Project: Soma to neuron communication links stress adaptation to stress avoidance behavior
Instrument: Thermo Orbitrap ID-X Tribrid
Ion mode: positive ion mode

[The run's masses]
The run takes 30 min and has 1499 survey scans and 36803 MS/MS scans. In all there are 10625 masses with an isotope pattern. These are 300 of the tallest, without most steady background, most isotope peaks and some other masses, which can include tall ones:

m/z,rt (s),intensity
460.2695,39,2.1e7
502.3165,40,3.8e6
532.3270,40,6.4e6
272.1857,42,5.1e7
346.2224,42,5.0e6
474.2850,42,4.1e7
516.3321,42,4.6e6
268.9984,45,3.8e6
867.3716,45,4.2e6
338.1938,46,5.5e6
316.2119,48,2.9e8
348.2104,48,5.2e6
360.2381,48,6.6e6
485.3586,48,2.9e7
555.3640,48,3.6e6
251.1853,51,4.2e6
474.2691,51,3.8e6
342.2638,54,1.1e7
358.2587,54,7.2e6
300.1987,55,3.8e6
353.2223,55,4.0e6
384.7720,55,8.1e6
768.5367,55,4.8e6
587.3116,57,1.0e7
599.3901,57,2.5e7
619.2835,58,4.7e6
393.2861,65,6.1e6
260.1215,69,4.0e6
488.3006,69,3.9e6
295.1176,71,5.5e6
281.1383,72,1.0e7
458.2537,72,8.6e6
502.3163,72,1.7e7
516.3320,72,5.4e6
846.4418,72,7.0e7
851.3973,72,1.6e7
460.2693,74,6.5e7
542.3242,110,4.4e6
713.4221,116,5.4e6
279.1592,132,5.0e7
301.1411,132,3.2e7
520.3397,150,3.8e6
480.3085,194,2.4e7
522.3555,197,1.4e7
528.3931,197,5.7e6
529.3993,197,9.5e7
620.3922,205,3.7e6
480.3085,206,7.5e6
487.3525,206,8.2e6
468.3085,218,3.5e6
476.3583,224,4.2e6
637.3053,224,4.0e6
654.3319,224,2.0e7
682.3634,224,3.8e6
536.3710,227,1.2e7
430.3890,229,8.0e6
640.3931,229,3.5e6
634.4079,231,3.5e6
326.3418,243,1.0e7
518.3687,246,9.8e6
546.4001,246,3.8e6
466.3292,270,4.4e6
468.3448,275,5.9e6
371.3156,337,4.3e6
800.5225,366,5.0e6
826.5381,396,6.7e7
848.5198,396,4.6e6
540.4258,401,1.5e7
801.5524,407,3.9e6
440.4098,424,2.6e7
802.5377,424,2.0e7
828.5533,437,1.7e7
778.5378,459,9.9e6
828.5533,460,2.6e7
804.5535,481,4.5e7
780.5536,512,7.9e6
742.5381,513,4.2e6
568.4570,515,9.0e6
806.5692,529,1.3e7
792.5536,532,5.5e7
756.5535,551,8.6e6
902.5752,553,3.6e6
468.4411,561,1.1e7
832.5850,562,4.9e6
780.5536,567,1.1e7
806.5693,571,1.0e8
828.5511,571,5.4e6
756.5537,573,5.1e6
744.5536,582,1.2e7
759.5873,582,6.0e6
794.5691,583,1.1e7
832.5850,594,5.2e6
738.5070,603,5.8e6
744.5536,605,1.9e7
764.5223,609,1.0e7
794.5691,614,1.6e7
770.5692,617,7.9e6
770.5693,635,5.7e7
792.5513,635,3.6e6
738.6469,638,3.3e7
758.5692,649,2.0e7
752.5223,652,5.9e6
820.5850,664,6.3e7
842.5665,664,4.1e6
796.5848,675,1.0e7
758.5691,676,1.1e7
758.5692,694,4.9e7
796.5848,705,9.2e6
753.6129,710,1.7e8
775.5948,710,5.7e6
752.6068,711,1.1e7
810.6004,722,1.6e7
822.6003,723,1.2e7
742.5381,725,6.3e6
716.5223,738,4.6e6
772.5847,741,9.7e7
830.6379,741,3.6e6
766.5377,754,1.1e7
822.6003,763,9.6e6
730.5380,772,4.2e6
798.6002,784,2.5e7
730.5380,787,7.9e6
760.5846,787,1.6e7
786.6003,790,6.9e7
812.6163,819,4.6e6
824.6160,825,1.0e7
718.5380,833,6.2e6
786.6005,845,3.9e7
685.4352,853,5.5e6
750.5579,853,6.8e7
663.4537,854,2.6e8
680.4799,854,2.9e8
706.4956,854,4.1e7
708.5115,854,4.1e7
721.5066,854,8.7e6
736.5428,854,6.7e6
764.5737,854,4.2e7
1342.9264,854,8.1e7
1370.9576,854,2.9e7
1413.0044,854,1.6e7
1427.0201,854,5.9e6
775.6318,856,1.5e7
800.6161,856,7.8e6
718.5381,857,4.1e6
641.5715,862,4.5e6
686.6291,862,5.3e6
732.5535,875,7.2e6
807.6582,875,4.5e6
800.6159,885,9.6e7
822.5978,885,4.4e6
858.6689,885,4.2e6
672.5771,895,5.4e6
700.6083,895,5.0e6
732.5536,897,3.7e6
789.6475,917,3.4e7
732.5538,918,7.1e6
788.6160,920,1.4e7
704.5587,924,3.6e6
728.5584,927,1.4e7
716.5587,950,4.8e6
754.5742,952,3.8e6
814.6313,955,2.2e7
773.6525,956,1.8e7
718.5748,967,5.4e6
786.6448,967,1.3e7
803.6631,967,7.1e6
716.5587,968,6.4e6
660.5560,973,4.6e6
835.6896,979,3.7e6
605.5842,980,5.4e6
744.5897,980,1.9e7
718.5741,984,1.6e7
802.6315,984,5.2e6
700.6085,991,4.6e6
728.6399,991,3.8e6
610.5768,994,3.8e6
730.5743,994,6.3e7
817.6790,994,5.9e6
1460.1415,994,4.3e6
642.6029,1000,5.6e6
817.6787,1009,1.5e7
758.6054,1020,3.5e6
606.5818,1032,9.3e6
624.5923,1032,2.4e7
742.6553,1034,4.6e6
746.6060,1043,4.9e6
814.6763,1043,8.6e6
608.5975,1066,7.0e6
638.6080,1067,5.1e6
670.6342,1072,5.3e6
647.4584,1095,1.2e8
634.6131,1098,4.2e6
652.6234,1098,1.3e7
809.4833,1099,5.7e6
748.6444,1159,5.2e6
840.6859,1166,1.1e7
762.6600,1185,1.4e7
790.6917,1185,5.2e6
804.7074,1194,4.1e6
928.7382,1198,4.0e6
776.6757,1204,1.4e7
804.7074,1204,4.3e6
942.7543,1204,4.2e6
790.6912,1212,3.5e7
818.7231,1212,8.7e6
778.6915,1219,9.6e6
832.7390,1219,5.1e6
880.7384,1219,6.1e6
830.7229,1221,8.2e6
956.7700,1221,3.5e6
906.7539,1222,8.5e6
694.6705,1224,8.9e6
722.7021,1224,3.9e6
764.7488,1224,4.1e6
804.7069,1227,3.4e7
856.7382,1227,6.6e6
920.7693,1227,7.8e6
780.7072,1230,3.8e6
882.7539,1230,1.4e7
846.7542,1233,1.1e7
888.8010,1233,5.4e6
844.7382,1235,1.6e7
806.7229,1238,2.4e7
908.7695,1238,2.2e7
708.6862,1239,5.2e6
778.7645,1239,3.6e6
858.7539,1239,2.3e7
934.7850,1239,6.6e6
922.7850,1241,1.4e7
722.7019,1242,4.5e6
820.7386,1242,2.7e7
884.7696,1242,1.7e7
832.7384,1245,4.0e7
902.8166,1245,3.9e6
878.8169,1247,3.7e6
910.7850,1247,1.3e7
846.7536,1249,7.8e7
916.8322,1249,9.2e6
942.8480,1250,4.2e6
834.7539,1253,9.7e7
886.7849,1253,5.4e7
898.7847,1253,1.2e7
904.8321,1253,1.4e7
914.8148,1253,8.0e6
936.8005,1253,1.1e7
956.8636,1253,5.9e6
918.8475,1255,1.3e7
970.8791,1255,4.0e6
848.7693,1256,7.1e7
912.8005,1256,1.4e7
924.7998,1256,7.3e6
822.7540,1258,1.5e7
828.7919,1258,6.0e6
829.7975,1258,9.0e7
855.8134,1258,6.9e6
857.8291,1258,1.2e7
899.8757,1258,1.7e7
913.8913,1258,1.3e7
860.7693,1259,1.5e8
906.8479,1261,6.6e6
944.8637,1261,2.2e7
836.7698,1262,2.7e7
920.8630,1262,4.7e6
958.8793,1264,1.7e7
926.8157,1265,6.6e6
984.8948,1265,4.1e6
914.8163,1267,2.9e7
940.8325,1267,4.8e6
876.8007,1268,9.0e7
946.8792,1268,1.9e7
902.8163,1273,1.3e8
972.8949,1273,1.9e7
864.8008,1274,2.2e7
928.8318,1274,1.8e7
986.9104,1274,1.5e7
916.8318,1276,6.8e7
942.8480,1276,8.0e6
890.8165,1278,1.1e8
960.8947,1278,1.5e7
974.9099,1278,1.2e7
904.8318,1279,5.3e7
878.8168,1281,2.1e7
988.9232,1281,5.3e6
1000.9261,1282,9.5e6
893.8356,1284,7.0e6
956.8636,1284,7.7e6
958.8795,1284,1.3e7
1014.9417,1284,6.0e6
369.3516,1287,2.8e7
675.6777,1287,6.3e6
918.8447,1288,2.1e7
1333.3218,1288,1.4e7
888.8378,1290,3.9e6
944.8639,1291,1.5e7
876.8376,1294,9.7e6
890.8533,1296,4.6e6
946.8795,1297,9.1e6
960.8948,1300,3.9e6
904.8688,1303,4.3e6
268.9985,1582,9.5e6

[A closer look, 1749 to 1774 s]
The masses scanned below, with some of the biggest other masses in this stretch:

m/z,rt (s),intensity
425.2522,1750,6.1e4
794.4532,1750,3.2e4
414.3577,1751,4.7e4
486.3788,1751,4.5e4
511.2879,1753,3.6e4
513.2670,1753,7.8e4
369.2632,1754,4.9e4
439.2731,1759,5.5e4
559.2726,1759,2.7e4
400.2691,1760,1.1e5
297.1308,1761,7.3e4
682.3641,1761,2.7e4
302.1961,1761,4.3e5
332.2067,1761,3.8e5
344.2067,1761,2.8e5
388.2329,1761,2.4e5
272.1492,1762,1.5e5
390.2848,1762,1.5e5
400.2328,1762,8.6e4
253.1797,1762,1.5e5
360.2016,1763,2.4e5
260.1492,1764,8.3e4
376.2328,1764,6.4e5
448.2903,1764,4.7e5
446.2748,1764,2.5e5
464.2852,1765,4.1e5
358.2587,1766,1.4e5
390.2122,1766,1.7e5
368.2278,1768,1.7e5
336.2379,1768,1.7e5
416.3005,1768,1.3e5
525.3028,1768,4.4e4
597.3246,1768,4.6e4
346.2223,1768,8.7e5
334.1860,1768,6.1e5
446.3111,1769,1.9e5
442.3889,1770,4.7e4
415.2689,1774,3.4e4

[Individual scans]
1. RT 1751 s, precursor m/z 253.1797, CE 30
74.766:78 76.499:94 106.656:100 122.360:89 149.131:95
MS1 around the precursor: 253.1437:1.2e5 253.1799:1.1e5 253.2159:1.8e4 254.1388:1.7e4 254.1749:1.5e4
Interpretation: Ion formula probably C15H25O3+. Another ion of the same compound would help confirm this. Some main peaks are unassigned, so the spectrum may be mixed. The spectrum may be mixed.

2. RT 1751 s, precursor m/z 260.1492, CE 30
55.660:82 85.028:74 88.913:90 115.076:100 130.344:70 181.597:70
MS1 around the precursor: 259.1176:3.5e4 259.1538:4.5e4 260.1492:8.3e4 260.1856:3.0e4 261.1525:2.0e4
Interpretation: Ion formula probably C12H22NO5+. Some main peaks are unassigned, so the spectrum may be mixed.

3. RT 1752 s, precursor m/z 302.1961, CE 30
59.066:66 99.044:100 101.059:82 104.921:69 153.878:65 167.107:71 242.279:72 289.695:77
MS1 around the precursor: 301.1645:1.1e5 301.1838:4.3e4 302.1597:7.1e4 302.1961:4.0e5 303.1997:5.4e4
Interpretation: Ion formula probably C15H28NO5+. Some main peaks are unassigned, so the spectrum may be mixed.

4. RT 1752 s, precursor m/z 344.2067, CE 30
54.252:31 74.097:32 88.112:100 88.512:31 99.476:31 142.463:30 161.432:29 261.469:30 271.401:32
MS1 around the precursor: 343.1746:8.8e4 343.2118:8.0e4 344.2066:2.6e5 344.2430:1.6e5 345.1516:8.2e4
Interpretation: Ion formula probably C17H30NO6+. A better scan would help confirm this. Some main peaks are unassigned, so the spectrum may be mixed. The spectrum may be mixed.

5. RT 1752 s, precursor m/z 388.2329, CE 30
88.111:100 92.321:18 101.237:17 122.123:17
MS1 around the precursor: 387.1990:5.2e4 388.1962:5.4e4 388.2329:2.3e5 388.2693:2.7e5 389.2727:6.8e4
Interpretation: Ion formula probably C19H34NO7+. A better scan would help confirm this. The spectrum may be mixed.
Peaks: 88.111: C5H14N+

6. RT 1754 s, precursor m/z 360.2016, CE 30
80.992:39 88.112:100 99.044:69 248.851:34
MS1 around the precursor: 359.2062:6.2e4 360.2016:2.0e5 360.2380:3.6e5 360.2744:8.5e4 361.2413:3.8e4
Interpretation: Ion formula probably C17H30NO7+. A better scan would help confirm this. The spectrum may be mixed.
Peaks: 99.044: C5H7O2+; 88.112: C5H14N+

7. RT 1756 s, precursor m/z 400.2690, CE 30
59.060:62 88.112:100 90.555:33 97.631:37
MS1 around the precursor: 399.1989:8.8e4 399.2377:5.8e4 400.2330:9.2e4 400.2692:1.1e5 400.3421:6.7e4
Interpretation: Ion formula probably C21H38NO6+. A better scan would help confirm this. Some main peaks are unassigned, so the spectrum may be mixed. The spectrum may be mixed.

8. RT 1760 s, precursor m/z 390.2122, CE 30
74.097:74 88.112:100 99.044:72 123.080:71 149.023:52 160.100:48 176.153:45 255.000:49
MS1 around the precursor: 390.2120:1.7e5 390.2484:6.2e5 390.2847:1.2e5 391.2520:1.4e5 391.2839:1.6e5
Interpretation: Ion formula probably C18H32NO8+. A better scan would help confirm this. The spectrum may be mixed.
Peaks: 149.023: C8H5O3+; 123.080: C8H11O+; 99.044: C5H7O2+

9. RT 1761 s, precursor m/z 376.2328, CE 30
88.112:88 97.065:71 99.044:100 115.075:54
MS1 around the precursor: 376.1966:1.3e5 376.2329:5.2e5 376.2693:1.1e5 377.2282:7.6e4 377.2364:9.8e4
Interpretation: Ion formula probably C18H34NO7+.
Peaks: 115.075: C6H11O2+; 99.044: C5H7O2+; 97.065: C6H9O+; 88.112: C5H14N+

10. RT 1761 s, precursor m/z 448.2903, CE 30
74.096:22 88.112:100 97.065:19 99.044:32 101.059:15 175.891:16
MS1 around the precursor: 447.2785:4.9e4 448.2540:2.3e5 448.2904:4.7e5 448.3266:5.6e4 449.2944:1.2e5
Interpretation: Ion formula C22H42NO8+; adduct and structure open. A better scan would help confirm this.
Peaks: 101.059: C5H9O2+; 99.044: C5H7O2+; 97.065: C6H9O+

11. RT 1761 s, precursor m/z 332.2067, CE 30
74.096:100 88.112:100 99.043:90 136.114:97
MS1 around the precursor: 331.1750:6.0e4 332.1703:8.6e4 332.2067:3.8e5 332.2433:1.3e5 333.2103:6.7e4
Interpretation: Ion formula probably C16H30NO6+.
Ranked candidates for C16H26O6 [M+NH4]+: 2-[6-(2-prop-2-enoyloxyethoxy)hexoxy]ethyl prop-2-enoate, C=CC(=O)OCCOCCCCCCOCCOC(=O)C=C: 18%; other: 82%
Peaks: 99.043: C5H7O2+; 88.112: C5H14N+; 74.096: C4H12N+

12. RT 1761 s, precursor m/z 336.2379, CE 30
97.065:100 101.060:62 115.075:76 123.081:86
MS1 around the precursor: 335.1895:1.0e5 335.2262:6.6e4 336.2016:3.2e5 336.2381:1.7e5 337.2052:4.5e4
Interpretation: Ion formula probably C16H34NO6+. The spectrum may be mixed.
Peaks: 123.081: C8H11O+; 115.075: C6H11O2+; 101.060: C5H9O2+; 97.065: C6H9O+

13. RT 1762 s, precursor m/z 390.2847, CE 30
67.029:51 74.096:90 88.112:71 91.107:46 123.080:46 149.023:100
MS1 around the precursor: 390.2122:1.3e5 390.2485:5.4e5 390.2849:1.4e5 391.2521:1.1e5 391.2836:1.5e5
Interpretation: Ion formula probably C20H40NO6+. Another ion of the same compound would help confirm this. The spectrum may be mixed.
Peaks: 149.023: C8H5O3+; 123.080: C8H11O+; 88.112: C5H14N+; 74.096: C4H12N+

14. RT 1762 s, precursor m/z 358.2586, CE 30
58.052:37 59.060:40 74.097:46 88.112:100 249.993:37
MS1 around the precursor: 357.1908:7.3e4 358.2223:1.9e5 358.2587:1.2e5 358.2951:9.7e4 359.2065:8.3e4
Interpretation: Ion formula probably C19H36NO5+. A better scan would help confirm this. The spectrum may be mixed.
Peaks: 88.112: C5H14N+; 74.097: C4H12N+

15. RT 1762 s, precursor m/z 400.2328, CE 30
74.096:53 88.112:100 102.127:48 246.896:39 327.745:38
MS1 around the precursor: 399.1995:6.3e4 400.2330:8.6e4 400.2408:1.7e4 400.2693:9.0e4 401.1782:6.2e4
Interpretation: Ion formula probably C20H34NO7+. A better scan would help confirm this. The spectrum may be mixed.
Ranked candidates for C20H33NO7 [M+H]+: candoxatrilat, COCCOCC(CC1(C(=O)NC2CCC(C(=O)O)CC2)CCCC1)C(=O)O: 21%; other: 79%
Peaks: 102.127: C6H16N+; 88.112: C5H14N+; 74.096: C4H12N+

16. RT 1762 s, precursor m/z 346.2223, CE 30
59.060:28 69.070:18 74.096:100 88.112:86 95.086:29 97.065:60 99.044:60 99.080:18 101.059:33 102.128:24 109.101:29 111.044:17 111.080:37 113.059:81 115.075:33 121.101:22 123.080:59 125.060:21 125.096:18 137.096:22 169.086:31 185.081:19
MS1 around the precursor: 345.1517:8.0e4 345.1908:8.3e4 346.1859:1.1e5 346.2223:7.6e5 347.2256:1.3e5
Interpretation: Ion formula C17H32NO6+; adduct and structure open. A better scan would help confirm this.
Peaks: 185.081: C9H13O4+; 169.086: C9H13O3+; 137.096: C9H13O+; 125.096: C8H13O+; 125.060: C7H9O2+; 123.080: C8H11O+; 121.101: C9H13+; 115.075: C6H11O2+; 113.059: C6H9O2+; 111.080: C7H11O+; 111.044: C6H7O2+; 109.101: C8H13+; 102.128: C6H16N+; 101.059: C5H9O2+; 99.080: C6H11O+; 99.044: C5H7O2+; 97.065: C6H9O+; 95.086: C7H11+; 88.112: C5H14N+; 74.096: C4H12N+; 69.070: C5H9+

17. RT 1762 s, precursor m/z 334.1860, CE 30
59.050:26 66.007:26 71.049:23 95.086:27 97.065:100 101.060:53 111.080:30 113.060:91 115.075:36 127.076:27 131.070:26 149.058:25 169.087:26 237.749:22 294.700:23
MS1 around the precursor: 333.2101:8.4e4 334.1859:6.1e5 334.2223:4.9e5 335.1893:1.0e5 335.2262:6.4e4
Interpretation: C15H28NO7+; most likely C15H24O7 as [M+NH4]+. No structure assigned.
Peaks: 169.087: C9H13O3+; 131.070: C6H11O3+; 127.076: C7H11O2+; 115.075: C6H11O2+; 113.060: C6H9O2+; 111.080: C7H11O+; 101.060: C5H9O2+; 97.065: C6H9O+; 95.086: C7H11+; 71.049: C4H7O+; 59.050: C3H7O+

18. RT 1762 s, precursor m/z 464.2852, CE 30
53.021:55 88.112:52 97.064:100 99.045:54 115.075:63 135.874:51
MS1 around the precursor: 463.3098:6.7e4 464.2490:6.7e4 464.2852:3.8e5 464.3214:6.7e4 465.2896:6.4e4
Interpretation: Ion formula probably C22H42NO9+. Another ion of the same compound would help confirm this.
Peaks: 115.075: C6H11O2+; 99.045: C5H7O2+; 97.064: C6H9O+; 88.112: C5H14N+

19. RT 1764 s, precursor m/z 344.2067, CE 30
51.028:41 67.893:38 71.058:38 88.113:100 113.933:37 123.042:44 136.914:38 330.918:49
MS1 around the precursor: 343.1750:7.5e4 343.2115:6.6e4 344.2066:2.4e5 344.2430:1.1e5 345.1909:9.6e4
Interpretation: Ion formula probably C17H30NO6+. A better scan would help confirm this. Some main peaks are unassigned, so the spectrum may be mixed.

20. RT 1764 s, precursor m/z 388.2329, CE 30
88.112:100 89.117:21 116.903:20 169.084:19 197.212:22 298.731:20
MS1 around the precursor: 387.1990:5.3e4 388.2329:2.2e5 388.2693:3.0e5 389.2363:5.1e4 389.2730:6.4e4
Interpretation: Ion formula probably C19H34NO7+. A better scan would help confirm this. The spectrum may be mixed.

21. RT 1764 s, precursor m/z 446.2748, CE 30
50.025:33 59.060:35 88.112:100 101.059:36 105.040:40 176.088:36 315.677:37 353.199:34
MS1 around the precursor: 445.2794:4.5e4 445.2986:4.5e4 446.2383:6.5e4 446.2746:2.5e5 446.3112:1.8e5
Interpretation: Ion formula probably C22H40NO8+. A better scan would help confirm this. The spectrum may be mixed.

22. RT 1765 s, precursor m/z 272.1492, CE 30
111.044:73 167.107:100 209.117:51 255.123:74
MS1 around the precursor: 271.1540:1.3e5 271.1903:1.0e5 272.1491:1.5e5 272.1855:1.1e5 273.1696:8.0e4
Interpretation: Ion formula probably C13H22NO5+.
Peaks: 255.123: C13H19O5+; 209.117: C12H17O3+; 167.107: C10H15O2+; 111.044: C6H7O2+

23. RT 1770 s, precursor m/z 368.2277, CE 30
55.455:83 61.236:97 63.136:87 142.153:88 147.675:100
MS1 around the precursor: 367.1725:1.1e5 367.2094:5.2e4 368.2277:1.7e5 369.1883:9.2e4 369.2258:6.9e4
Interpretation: Ion formula probably C16H34NO8+. Another ion of the same compound would help confirm this. Some main peaks are unassigned, so the spectrum may be mixed.

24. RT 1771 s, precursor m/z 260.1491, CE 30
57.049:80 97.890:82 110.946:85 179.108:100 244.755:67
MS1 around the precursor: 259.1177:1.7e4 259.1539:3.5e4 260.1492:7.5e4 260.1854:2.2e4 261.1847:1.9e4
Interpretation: Ion formula probably C12H22NO5+. A better scan would help confirm this. Some main peaks are unassigned, so the spectrum may be mixed.

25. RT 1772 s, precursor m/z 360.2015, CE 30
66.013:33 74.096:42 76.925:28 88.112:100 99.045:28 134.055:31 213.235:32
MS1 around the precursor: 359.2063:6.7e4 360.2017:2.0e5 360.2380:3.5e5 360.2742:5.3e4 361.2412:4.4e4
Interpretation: Ion formula probably C17H30NO7+. A better scan would help confirm this. The spectrum may be mixed.
Peaks: 99.045: C5H7O2+; 88.112: C5H14N+; 74.096: C4H12N+

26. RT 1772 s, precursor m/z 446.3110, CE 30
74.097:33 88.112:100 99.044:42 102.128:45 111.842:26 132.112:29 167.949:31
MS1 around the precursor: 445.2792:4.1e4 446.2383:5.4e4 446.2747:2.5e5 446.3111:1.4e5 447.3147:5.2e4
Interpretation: Ion formula probably C23H44NO7+. A better scan would help confirm this. The spectrum may be mixed.
Peaks: 102.128: C6H16N+; 99.044: C5H7O2+; 88.112: C5H14N+; 74.097: C4H12N+

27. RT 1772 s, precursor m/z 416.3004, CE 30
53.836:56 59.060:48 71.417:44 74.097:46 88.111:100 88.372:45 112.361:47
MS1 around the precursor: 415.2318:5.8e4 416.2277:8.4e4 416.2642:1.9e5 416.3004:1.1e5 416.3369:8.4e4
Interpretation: Ion formula probably C22H42NO6+. A better scan would help confirm this. Some main peaks are unassigned, so the spectrum may be mixed. The spectrum may be mixed.

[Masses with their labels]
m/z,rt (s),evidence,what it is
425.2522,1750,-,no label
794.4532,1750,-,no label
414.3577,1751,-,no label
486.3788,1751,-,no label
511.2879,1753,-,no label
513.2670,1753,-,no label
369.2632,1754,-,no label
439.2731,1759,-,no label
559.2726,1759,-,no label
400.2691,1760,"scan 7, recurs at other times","tentatively C21H38NO6+ (the spectrum may be mixed) (perhaps background, or a peak's tail)"
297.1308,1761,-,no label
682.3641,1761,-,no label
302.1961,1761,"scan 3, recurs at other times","tentatively C15H28NO5+ (the spectrum may be mixed) (perhaps background, or a peak's tail)"
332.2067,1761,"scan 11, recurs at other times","tentatively C16H30NO6+ (perhaps background, or a peak's tail)"
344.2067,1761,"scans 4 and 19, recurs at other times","tentatively C17H30NO6+ (the spectrum may be mixed) (perhaps background, or a peak's tail)"
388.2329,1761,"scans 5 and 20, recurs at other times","tentatively C19H34NO7+ (the spectrum may be mixed) (perhaps background, or a peak's tail)"
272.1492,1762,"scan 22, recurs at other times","tentatively C13H22NO5+ (perhaps background, or a peak's tail)"
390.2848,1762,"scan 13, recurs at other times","tentatively C20H40NO6+ (the spectrum may be mixed) (perhaps background, or a peak's tail)"
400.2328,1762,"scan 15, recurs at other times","tentatively C20H34NO7+ (the spectrum may be mixed) (perhaps background, or a peak's tail)"
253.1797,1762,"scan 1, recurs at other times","tentatively C15H25O3+ (the spectrum may be mixed) (perhaps background, or a peak's tail)"
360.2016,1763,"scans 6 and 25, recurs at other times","tentatively C17H30NO7+ (the spectrum may be mixed) (perhaps background, or a peak's tail)"
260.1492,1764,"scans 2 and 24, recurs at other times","tentatively C12H22NO5+ (the spectrum may be mixed) (perhaps background, or a peak's tail)"
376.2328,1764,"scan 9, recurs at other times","tentatively C18H34NO7+ (perhaps background, or a peak's tail)"
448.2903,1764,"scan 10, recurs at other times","probably C22H42NO8+ (perhaps background, or a peak's tail)"
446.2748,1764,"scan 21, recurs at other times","tentatively C22H40NO8+ (the spectrum may be mixed) (perhaps background, or a peak's tail)"
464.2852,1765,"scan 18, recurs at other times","tentatively C22H42NO9+ (perhaps background, or a peak's tail)"
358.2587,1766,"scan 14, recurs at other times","tentatively C19H36NO5+ (the spectrum may be mixed) (perhaps background, or a peak's tail)"
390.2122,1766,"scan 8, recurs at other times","tentatively C18H32NO8+ (the spectrum may be mixed) (perhaps background, or a peak's tail)"
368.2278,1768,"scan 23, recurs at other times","tentatively C16H34NO8+ (the spectrum may be mixed) (perhaps background, or a peak's tail)"
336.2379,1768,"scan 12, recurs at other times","tentatively C16H34NO6+ (the spectrum may be mixed) (perhaps background, or a peak's tail)"
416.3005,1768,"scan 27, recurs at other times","tentatively C22H42NO6+ (the spectrum may be mixed) (perhaps background, or a peak's tail)"
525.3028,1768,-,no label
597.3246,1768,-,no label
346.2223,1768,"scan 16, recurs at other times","probably C17H32NO6+ (perhaps background, or a peak's tail)"
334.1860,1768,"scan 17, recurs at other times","probably C15H24O7 [M+NH4]+ (perhaps background, or a peak's tail)"
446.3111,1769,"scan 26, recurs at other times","tentatively C23H44NO7+ (the spectrum may be mixed) (perhaps background, or a peak's tail)"
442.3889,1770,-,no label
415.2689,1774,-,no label